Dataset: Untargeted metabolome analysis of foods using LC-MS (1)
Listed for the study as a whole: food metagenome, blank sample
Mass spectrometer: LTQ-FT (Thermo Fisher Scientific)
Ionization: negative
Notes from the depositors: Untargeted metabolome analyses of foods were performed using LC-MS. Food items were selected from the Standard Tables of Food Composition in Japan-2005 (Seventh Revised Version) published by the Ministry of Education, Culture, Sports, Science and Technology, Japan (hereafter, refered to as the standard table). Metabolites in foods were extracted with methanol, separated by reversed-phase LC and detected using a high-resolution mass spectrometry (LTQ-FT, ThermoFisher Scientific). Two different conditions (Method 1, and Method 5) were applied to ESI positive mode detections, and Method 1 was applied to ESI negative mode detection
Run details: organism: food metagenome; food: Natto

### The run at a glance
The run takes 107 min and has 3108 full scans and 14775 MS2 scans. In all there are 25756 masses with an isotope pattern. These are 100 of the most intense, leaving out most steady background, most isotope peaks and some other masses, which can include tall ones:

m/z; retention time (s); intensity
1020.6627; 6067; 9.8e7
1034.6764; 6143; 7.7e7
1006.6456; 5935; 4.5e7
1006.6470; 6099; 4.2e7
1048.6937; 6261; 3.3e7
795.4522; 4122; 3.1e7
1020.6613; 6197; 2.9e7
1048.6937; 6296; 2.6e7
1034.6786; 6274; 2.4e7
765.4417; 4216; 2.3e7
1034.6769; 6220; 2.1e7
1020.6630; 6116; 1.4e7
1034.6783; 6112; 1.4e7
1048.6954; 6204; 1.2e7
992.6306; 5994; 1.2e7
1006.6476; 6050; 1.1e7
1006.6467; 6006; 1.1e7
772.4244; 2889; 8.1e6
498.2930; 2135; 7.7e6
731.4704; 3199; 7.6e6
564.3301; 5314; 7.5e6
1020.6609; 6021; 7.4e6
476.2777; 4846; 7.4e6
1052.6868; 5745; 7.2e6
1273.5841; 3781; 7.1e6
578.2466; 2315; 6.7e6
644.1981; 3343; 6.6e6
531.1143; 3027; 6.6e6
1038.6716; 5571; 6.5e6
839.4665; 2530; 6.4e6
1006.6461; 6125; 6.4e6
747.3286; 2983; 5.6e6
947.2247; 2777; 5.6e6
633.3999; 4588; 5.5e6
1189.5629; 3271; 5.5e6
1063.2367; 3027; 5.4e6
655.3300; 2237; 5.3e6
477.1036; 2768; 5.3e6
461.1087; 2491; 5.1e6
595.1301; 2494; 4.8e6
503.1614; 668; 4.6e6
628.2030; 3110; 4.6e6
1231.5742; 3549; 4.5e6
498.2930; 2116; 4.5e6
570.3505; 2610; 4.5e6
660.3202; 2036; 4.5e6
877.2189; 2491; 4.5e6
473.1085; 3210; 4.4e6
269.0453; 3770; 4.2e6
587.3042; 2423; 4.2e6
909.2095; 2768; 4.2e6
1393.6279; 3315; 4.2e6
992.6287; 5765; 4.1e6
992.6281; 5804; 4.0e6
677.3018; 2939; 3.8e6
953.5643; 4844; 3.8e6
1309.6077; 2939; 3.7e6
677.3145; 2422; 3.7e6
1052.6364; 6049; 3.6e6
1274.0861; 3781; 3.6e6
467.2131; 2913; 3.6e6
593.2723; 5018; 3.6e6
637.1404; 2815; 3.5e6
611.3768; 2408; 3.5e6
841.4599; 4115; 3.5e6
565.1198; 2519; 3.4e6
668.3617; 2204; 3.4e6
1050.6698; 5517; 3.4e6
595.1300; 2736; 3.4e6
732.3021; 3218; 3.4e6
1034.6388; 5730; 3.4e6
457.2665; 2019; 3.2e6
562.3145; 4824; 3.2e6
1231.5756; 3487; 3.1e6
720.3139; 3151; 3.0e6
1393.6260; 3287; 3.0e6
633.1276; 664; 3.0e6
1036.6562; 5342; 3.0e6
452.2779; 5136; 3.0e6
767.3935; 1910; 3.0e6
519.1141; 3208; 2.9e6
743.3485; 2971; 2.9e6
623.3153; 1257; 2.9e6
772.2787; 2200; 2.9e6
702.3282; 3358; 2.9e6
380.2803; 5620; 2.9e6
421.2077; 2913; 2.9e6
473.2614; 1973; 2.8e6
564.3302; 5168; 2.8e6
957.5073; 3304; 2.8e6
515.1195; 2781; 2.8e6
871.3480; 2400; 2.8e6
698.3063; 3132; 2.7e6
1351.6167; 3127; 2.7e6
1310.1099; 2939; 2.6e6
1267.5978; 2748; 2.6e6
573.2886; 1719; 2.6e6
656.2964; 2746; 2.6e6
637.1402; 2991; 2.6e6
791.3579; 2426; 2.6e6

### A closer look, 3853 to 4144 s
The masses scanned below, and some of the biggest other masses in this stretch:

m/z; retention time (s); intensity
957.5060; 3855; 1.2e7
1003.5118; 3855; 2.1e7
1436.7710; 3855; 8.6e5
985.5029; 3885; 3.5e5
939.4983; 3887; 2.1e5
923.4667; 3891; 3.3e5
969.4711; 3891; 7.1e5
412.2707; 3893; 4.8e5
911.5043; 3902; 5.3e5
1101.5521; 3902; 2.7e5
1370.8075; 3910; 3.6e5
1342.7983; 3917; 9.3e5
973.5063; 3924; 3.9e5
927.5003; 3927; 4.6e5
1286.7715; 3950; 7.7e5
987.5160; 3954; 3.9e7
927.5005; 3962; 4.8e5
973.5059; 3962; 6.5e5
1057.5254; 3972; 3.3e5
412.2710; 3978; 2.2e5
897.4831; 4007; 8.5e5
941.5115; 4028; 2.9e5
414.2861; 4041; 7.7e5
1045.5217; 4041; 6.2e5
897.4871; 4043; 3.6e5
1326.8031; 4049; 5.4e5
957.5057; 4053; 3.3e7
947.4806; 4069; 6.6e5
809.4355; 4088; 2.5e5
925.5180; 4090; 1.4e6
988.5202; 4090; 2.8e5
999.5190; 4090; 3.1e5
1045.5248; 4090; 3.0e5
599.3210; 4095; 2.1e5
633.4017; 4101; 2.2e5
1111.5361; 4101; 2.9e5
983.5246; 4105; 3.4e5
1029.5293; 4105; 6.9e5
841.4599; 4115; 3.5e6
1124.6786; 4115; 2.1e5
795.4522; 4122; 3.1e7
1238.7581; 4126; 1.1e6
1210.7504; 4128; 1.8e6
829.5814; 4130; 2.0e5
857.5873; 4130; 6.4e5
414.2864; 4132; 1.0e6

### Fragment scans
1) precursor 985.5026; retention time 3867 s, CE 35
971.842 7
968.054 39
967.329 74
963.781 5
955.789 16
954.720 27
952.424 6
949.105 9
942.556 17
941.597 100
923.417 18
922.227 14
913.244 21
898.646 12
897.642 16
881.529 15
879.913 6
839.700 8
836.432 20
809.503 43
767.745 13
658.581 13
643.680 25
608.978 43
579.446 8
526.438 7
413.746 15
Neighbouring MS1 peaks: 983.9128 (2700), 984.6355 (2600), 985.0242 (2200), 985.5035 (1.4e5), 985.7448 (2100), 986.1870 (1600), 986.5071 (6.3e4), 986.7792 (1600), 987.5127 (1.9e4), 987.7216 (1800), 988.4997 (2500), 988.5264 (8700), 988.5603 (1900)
Ion formula probably C49H77O20-. Another ion of the same compound would help confirm this. Much of the strong signal is not assigned to this ion.

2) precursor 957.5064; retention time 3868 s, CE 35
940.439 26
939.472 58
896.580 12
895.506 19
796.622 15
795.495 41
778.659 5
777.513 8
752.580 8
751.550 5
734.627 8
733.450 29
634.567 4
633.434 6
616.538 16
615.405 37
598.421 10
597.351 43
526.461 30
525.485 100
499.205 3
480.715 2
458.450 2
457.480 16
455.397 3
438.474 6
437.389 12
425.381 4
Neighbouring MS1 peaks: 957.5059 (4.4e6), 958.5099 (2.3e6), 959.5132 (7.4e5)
Ion formula probably C48H77O19-. Another ion of the same compound would help confirm this. Much of the strong signal is not assigned to this ion.

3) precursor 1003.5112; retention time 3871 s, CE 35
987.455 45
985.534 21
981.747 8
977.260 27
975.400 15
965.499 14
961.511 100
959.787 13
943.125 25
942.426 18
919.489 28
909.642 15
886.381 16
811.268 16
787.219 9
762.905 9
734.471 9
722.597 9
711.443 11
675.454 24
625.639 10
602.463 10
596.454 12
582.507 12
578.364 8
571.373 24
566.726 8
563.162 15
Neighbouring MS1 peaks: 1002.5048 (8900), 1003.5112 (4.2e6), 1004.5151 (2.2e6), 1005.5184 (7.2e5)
Ion formula probably C49H79O21-. Much of the strong signal is not assigned to this ion.

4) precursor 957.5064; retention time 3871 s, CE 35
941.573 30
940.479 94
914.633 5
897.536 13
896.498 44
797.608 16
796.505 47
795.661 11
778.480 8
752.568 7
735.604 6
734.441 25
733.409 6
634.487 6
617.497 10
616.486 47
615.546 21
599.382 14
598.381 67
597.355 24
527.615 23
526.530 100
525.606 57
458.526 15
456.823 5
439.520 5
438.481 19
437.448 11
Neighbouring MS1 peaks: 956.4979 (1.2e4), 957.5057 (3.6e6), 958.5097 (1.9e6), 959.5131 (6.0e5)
Ion formula probably C48H77O19-. Another ion of the same compound would help confirm this.

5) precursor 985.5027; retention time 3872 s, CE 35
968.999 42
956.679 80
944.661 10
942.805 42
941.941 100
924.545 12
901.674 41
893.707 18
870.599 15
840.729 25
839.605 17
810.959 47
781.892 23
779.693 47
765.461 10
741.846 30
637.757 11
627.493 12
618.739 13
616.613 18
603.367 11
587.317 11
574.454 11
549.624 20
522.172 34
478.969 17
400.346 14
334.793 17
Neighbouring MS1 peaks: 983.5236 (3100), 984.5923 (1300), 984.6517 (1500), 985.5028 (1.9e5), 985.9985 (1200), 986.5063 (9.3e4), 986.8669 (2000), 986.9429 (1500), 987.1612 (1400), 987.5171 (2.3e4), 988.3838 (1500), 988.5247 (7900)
Ion formula probably C49H77O20-. Another ion of the same compound would help confirm this. Much of the strong signal is not assigned to this ion.

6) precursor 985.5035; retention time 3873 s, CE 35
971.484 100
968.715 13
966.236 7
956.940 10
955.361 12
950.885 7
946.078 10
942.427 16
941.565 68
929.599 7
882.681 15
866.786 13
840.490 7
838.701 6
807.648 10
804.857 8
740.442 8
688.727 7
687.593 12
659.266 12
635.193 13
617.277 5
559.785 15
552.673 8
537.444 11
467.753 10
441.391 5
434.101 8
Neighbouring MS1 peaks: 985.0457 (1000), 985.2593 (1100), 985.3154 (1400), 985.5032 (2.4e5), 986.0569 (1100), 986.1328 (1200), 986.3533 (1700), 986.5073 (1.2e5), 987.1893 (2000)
Ion formula probably C49H77O20-. Another ion of the same compound would help confirm this. Much of the strong signal is not assigned to this ion.

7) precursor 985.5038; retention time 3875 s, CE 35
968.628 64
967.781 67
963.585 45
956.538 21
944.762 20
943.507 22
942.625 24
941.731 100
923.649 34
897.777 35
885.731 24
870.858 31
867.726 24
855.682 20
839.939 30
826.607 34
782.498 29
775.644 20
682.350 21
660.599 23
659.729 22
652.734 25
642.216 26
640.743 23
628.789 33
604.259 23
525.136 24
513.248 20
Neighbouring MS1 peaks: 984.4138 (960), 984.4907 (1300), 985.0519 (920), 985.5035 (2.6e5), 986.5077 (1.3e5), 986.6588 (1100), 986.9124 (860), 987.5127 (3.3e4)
Ion formula probably C49H77O20-. Another ion of the same compound would help confirm this. Much of the strong signal is not assigned to this ion.

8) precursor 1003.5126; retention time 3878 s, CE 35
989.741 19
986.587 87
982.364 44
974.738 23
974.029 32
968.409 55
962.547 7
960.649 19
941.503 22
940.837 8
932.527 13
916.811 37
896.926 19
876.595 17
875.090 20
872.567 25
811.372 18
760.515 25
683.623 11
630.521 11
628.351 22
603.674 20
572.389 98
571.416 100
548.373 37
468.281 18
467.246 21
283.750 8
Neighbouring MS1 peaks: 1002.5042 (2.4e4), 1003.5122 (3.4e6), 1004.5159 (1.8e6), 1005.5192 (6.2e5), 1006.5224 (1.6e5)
Ion formula probably C49H79O21-. This scan alone may not settle the call. Much of the strong signal is not assigned to this ion.

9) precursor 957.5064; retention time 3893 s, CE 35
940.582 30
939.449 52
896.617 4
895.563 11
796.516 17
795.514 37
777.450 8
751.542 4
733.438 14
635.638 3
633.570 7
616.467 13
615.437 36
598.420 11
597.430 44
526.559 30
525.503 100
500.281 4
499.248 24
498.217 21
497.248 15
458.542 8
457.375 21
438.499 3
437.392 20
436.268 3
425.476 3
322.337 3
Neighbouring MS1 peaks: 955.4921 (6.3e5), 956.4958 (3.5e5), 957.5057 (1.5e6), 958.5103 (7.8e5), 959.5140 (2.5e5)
Ion formula probably C48H77O19-. Much of the strong signal is not assigned to this ion.

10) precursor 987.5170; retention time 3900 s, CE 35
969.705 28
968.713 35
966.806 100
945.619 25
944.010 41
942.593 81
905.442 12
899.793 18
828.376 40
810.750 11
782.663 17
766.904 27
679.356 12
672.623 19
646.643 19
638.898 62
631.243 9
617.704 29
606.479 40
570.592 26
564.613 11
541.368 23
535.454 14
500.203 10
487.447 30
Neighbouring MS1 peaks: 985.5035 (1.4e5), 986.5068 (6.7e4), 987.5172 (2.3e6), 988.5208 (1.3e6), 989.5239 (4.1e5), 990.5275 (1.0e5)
Ion formula probably C49H79O20-. Much of the strong signal is not assigned to this ion.

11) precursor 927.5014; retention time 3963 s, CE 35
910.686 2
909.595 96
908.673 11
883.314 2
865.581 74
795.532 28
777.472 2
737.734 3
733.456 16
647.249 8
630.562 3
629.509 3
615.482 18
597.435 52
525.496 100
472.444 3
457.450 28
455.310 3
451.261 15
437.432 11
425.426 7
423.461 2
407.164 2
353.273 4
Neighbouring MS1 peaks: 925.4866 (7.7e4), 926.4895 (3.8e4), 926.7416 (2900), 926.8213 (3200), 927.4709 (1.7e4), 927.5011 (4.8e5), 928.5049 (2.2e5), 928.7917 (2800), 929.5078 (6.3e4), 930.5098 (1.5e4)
Ion formula probably C47H75O18-.

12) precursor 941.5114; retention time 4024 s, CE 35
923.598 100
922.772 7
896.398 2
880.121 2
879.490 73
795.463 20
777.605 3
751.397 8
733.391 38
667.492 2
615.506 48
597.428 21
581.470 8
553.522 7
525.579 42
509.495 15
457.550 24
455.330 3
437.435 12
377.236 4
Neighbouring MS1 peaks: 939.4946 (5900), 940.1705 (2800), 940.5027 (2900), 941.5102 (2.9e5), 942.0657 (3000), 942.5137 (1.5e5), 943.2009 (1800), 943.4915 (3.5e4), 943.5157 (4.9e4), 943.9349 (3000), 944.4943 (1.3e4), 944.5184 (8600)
Ion formula probably C48H77O18-.

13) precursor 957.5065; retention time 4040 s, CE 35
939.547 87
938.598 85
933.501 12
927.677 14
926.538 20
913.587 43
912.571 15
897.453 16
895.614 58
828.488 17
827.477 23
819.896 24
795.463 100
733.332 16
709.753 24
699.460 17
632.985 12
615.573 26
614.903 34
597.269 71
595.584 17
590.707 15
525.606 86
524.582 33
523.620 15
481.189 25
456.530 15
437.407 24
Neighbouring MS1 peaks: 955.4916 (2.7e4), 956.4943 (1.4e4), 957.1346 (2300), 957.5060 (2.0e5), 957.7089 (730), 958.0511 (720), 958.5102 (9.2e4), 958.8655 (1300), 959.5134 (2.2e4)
Ion formula probably C48H77O19-. Much of the strong signal is not assigned to this ion.

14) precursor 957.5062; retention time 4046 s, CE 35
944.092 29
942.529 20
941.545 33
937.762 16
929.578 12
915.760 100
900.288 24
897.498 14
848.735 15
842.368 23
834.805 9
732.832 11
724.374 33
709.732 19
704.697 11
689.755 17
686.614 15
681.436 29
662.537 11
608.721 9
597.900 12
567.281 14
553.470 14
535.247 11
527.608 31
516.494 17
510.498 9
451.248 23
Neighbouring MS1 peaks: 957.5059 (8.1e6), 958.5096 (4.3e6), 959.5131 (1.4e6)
Ion formula probably C48H77O19-. Much of the strong signal is not assigned to this ion.

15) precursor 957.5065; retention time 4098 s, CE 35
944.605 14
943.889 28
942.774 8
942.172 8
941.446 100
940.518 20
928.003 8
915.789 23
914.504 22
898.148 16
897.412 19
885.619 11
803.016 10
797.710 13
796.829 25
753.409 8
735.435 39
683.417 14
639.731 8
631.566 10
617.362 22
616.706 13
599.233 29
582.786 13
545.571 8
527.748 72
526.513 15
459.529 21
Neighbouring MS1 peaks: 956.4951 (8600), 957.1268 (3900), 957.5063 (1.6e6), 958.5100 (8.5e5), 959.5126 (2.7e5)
Ion formula probably C48H77O19-. Much of the strong signal is not assigned to this ion.

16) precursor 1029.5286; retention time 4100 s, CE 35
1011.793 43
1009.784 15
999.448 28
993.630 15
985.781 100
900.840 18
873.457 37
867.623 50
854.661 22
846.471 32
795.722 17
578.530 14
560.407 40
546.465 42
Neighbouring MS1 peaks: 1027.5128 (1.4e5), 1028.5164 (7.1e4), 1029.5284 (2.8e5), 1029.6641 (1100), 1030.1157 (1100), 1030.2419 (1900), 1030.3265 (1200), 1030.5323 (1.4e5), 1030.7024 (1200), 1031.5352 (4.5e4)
Ion formula probably C49H69N14O11-. This scan alone may not settle the call. Much of the strong signal is not assigned to this ion.

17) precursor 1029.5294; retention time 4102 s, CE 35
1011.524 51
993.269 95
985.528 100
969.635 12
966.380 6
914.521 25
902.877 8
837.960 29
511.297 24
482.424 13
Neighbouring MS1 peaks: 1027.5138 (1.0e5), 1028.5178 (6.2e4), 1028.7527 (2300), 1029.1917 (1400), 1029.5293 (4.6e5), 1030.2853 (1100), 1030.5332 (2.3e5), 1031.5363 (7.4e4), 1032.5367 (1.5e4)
Ion formula probably C49H69N14O11-.

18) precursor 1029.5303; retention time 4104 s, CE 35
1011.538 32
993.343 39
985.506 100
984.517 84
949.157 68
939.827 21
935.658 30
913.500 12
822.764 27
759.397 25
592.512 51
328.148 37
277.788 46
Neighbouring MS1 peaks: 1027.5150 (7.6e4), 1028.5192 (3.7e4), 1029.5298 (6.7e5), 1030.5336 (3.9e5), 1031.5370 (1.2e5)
Ion formula probably C49H69N14O11-. This scan alone may not settle the call.

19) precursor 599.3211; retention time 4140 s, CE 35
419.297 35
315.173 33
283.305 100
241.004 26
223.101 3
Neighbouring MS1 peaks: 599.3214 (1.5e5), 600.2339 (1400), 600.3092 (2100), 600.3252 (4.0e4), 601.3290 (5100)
The ion is C27H52O12P-. This scan alone may not settle the call. Much of the strong signal is not assigned to this ion.

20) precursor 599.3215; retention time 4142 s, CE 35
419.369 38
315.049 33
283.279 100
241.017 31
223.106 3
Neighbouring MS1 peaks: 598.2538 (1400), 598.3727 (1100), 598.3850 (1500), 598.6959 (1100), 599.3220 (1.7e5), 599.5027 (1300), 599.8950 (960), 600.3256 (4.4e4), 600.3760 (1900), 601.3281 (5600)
The ion is C27H52O12P-. This scan alone may not settle the call. Much of the strong signal is not assigned to this ion.

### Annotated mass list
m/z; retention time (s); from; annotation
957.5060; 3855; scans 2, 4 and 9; tentatively C48H77O19- (the spectrum may be mixed)
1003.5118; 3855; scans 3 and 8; tentatively C49H79O21- (the spectrum may be mixed)
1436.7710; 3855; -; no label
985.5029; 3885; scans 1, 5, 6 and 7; tentatively C49H77O20- (the spectrum may be mixed)
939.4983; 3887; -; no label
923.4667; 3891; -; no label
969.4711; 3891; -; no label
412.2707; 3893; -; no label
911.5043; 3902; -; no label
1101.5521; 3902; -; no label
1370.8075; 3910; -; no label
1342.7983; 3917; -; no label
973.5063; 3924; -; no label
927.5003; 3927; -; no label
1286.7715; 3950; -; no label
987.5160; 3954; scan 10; tentatively C49H79O20- (the spectrum may be mixed)
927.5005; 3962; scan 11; tentatively C47H75O18-
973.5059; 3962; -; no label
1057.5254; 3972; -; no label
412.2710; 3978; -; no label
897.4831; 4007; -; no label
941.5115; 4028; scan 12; tentatively C48H77O18-
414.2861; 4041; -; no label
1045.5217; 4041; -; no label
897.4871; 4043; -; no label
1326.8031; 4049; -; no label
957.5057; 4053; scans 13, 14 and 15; tentatively C48H77O19- (the spectrum may be mixed)
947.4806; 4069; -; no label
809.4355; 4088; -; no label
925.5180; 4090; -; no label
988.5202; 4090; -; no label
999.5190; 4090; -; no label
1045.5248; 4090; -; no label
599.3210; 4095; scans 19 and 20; probably C27H52O12P- (the spectrum may be mixed)
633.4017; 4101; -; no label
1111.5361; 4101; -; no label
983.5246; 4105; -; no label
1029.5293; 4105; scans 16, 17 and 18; tentatively C49H69N14O11- (the spectrum may be mixed)
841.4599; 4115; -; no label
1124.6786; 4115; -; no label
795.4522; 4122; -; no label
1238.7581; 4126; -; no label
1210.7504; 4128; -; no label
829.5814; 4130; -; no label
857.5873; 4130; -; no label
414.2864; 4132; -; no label